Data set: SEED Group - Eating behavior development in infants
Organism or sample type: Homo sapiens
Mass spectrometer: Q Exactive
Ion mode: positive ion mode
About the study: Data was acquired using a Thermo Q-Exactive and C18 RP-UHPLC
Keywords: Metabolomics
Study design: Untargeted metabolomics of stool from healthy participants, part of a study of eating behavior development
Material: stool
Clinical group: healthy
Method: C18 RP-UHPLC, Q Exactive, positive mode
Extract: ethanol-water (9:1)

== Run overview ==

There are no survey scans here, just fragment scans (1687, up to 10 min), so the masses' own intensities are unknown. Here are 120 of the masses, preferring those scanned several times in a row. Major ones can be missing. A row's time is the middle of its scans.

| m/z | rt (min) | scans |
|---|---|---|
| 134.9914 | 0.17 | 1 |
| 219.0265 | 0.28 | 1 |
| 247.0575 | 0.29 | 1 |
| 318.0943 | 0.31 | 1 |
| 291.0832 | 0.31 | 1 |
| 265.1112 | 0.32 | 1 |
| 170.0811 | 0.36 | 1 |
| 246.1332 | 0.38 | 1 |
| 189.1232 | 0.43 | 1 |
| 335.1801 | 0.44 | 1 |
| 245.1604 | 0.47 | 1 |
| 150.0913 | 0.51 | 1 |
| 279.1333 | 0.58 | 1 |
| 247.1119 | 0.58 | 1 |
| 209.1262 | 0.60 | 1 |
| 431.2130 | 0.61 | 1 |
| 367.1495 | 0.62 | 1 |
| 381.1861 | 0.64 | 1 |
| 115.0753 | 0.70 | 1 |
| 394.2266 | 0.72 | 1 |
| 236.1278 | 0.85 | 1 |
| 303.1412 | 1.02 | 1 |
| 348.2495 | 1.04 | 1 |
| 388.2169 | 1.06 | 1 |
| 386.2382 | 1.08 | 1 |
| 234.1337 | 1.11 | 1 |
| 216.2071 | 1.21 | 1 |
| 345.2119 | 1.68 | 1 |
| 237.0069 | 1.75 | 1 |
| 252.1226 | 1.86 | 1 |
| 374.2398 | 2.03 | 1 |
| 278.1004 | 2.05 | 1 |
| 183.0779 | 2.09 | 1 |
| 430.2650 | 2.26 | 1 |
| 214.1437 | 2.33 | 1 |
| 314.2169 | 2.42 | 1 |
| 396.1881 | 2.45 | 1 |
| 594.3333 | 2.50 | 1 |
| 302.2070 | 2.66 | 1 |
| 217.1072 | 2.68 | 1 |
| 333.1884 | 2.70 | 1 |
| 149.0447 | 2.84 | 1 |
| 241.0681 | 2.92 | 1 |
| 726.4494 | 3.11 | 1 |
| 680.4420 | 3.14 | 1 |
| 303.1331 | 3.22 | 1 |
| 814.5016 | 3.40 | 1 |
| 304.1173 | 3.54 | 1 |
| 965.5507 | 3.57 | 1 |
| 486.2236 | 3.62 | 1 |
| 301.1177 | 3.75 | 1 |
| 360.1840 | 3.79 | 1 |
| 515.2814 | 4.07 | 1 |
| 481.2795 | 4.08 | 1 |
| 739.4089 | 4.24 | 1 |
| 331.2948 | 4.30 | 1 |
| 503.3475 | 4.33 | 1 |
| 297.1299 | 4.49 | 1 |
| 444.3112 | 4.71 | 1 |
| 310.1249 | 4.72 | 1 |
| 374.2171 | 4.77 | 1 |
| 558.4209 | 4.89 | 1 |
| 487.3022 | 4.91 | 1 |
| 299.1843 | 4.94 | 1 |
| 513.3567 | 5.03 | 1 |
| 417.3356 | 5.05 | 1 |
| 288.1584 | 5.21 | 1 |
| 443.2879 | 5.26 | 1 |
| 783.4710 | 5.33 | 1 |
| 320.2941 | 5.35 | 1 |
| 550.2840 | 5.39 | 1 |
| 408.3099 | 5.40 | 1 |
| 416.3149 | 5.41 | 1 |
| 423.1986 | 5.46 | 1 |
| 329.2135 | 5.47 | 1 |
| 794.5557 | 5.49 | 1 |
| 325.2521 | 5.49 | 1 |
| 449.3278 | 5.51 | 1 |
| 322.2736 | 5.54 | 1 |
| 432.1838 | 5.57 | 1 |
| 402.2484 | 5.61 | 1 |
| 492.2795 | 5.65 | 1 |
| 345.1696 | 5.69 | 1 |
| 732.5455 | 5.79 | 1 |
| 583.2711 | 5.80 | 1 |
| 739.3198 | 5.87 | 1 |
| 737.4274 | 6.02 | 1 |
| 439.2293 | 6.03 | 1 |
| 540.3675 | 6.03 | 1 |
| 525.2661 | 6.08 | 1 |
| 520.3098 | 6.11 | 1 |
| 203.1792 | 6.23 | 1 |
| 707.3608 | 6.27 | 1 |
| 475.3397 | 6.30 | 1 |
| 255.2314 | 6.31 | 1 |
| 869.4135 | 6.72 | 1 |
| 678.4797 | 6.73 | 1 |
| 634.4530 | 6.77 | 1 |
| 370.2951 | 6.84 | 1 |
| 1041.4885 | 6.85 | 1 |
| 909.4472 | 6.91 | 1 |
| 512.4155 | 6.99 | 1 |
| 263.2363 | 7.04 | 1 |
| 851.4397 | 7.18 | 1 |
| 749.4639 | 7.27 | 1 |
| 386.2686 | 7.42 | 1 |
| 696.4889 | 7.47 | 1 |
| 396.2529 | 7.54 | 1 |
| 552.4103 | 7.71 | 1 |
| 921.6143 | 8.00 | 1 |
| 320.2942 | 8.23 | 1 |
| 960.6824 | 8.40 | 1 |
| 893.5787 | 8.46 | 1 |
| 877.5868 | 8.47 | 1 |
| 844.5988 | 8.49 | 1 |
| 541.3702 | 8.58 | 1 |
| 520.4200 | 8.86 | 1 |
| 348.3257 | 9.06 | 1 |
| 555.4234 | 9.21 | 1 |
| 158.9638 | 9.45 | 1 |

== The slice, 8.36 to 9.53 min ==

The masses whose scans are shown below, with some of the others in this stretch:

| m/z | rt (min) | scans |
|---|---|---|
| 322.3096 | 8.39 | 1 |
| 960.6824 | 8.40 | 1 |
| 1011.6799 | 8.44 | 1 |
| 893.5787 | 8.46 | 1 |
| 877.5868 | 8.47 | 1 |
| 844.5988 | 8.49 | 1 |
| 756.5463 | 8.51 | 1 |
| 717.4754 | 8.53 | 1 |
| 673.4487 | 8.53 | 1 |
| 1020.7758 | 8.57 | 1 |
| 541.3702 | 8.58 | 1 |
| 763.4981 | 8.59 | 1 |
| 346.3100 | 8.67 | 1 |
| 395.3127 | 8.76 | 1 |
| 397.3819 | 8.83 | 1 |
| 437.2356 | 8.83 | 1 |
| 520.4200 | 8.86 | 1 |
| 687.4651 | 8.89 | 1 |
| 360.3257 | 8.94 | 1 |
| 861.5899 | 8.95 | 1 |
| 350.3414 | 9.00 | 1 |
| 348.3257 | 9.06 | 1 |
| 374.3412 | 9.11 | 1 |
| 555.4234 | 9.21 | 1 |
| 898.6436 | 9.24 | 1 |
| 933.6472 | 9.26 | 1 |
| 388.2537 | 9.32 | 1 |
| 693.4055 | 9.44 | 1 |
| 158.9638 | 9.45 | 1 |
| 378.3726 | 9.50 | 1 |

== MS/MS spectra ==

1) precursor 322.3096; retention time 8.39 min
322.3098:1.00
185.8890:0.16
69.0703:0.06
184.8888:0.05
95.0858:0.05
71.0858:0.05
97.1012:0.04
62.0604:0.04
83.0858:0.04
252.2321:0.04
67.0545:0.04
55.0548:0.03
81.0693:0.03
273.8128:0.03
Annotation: Fragments with one fitting formula: 97.1012 C7H13+, 95.0858 C7H11+, 83.0858 C6H11+, 81.0693 C6H9+, 71.0858 C5H11+, 69.0703 C5H9+, 67.0545 C5H7+, 62.0604 C2H8NO+, 55.0548 C4H7+. Formula: undetermined. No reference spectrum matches.

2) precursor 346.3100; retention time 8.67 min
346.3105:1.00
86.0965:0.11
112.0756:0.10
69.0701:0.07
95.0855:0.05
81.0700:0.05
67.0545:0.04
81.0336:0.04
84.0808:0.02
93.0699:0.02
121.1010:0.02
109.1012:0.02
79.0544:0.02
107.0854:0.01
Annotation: Ion C23H40NO+, likely [M+H]+ of C23H39NO; structure open. Estimated probability 0.97. Class: Piperidines.
Fragment ions:
  346.3105: C23H40NO+ (precursor)
  121.1010: C9H13+
  112.0756: C6H10NO+
  109.1012: C8H13+
  107.0854: C8H11+
  95.0855: C7H11+
  93.0699: C7H9+
  86.0965: C5H12N+
  84.0808: C5H10N+
  81.0700: C6H9+
  81.0336: C5H5O+
  79.0544: C6H7+
  69.0701: C5H9+
  67.0545: C5H7+

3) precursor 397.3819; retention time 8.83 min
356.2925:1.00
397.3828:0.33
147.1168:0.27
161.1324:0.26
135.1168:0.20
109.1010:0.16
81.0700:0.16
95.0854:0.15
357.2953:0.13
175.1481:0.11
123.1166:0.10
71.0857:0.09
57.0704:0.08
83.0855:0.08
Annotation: Ion formula probably C29H49+. Estimated probability 0.80.
Fragment ions:
  397.3828: C29H49+ (precursor)
  175.1481: C13H19+
  161.1324: C12H17+
  147.1168: C11H15+
  135.1168: C10H15+
  123.1166: C9H15+
  109.1010: C8H13+
  95.0854: C7H11+
  83.0855: C6H11+
  81.0700: C6H9+
  71.0857: C5H11+
  57.0704: C4H9+

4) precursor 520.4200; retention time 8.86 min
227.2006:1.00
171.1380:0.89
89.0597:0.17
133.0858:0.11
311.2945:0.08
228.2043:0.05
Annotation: Ion formula C28H58NO7+; adduct and structure open. Estimated probability 1.00.
Fragment ions:
  311.2945: C20H39O2+
  227.2006: C14H27O2+
  171.1380: C10H19O2+

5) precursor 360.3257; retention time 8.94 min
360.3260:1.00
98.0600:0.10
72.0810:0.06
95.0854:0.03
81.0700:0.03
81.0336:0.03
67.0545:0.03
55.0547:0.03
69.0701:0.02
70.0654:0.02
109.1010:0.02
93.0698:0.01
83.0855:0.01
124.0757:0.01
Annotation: Tentatively the lipid FA 20:3 amide of pyrrolidine (C24H41NO, [M+H]+). Estimated probability 0.72.
Fragment ions:
  360.3260: C24H42NO+ (precursor)
  124.0757: C7H10NO+
  109.1010: C8H13+
  98.0600: C5H8NO+
  95.0854: C7H11+
  93.0698: C7H9+
  83.0855: C6H11+
  81.0700: C6H9+
  81.0336: C5H5O+
  72.0810: C4H10N+
  70.0654: C4H8N+
  69.0701: C5H9+
  67.0545: C5H7+
  55.0547: C4H7+

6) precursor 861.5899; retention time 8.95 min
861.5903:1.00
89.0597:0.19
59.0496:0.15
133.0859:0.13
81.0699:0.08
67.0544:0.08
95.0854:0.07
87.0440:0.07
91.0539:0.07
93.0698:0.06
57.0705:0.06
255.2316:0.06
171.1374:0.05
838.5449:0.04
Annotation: Ion C44H86NaO14+, likely [M+Na]+ of C44H86O14; structure open. This ion alone may not settle the call. Estimated probability 0.92.
Fragment ions:
  861.5903: C44H86NaO14+ (precursor)
  255.2316: C16H31O2+
  171.1374: C10H19O2+
  133.0859: C6H13O3+
  95.0854: C7H11+
  93.0698: C7H9+
  91.0539: C7H7+
  89.0597: C4H9O2+
  87.0440: C4H7O2+
  81.0699: C6H9+
  67.0544: C5H7+
  59.0496: C3H7O+
  57.0705: C4H9+

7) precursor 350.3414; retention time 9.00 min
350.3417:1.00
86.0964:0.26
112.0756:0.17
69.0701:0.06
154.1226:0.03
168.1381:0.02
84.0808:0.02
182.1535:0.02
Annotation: Tentatively the lipid FA 18:1 amide of piperidine (C23H43NO, [M+H]+). Estimated probability 0.50.
Fragment ions:
  350.3417: C23H44NO+ (precursor)
  182.1535: C11H20NO+ (C12H24 lost)
  168.1381: C10H18NO+ (C13H26 lost)
  154.1226: C9H16NO+ (C14H28 lost)
  112.0756: C6H10NO+
  86.0964: C5H12N+
  84.0808: C5H10N+
  69.0701: C5H9+

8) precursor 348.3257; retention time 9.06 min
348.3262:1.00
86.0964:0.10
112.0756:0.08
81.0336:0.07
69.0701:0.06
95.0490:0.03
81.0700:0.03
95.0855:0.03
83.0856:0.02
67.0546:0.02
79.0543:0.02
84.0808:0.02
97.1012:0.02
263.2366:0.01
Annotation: Ion formula C23H42NO+; adduct and structure open. Estimated probability 1.00. Class: Piperidines.
Fragment ions:
  348.3262: C23H42NO+ (precursor)
  263.2366: C18H31O+ (C5H11N lost)
  112.0756: C6H10NO+
  97.1012: C7H13+
  95.0855: C7H11+
  95.0490: C6H7O+
  86.0964: C5H12N+
  84.0808: C5H10N+
  83.0856: C6H11+
  81.0700: C6H9+
  81.0336: C5H5O+
  79.0543: C6H7+
  69.0701: C5H9+
  67.0546: C5H7+

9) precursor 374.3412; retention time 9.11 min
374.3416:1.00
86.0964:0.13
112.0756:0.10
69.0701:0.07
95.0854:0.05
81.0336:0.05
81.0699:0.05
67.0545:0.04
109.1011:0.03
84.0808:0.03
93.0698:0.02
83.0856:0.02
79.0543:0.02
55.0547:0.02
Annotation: Ion C25H44NO+, likely [M+H]+ of C25H43NO; structure open. Estimated probability 0.96. Class: Piperidines.
Fragment ions:
  374.3416: C25H44NO+ (precursor)
  112.0756: C6H10NO+
  109.1011: C8H13+
  95.0854: C7H11+
  93.0698: C7H9+
  86.0964: C5H12N+
  84.0808: C5H10N+
  83.0856: C6H11+
  81.0699: C6H9+
  81.0336: C5H5O+
  79.0543: C6H7+
  69.0701: C5H9+
  67.0545: C5H7+
  55.0547: C4H7+

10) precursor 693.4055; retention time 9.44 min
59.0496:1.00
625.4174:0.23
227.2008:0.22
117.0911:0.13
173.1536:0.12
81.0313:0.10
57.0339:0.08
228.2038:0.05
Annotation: Ion formula probably C34H61O14+. Estimated probability 0.61.
Fragment ions:
  227.2008: C14H27O2+
  173.1536: C10H21O2+
  117.0911: C6H13O2+
  59.0496: C3H7O+
  57.0339: C3H5O+

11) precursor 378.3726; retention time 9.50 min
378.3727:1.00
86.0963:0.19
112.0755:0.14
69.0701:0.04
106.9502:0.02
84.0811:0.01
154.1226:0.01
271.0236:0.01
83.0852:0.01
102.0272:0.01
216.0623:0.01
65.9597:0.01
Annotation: Tentatively the lipid FA 20:1 amide of piperidine (C25H47NO, [M+H]+). Estimated probability 0.58.
Fragment ions:
  378.3727: C25H48NO+ (precursor)
  154.1226: C9H16NO+
  112.0755: C6H10NO+
  86.0963: C5H12N+
  84.0811: C5H10N+
  83.0852: C6H11+
  69.0701: C5H9+

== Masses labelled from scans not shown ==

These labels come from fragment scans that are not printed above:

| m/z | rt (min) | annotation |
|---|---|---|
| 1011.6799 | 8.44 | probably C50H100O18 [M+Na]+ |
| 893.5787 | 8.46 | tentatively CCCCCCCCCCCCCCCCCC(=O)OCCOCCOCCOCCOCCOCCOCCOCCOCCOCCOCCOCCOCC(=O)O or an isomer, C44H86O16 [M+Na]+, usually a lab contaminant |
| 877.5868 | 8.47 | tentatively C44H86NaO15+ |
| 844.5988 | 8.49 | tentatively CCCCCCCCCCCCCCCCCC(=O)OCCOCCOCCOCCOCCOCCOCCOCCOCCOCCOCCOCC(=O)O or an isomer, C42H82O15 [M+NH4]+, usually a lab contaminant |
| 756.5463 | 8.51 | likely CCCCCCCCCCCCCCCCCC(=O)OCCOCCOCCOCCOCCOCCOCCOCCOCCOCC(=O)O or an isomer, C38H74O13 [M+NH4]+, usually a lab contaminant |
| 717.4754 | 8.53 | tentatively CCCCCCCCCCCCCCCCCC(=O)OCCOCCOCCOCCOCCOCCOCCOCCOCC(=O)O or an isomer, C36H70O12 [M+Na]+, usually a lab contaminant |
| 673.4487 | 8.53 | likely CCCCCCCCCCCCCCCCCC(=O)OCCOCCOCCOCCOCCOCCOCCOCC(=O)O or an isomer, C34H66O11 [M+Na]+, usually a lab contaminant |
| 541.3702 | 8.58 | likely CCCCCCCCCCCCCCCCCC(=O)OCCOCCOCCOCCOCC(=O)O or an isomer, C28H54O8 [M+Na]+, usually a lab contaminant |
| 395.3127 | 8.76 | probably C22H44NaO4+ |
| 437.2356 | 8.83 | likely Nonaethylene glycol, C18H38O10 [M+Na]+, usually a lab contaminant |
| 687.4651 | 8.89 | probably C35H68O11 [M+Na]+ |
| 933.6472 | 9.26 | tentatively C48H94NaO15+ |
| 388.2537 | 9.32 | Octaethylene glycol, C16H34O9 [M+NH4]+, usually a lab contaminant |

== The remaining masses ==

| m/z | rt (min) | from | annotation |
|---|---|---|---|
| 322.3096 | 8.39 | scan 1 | unknown |
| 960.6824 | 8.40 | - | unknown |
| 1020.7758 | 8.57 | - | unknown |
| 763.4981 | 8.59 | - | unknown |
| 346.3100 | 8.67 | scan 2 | probably C23H39NO [M+H]+ |
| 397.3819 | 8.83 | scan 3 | tentatively C29H49+ |
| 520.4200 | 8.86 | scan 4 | C28H58NO7+ |
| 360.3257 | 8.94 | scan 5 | tentatively FA 20:3 amide of pyrrolidine, C24H41NO [M+H]+ |
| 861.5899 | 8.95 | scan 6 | probably C44H86O14 [M+Na]+ |
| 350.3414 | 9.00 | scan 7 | tentatively FA 18:1 amide of piperidine, C23H43NO [M+H]+ |
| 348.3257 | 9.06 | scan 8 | C23H42NO+ |
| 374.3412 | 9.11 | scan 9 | probably C25H43NO [M+H]+ |
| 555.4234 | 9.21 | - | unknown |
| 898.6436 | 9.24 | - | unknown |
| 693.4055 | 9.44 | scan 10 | tentatively C34H61O14+ |
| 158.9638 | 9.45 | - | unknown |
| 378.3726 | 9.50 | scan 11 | tentatively FA 20:1 amide of piperidine, C25H47NO [M+H]+, usually a lab contaminant |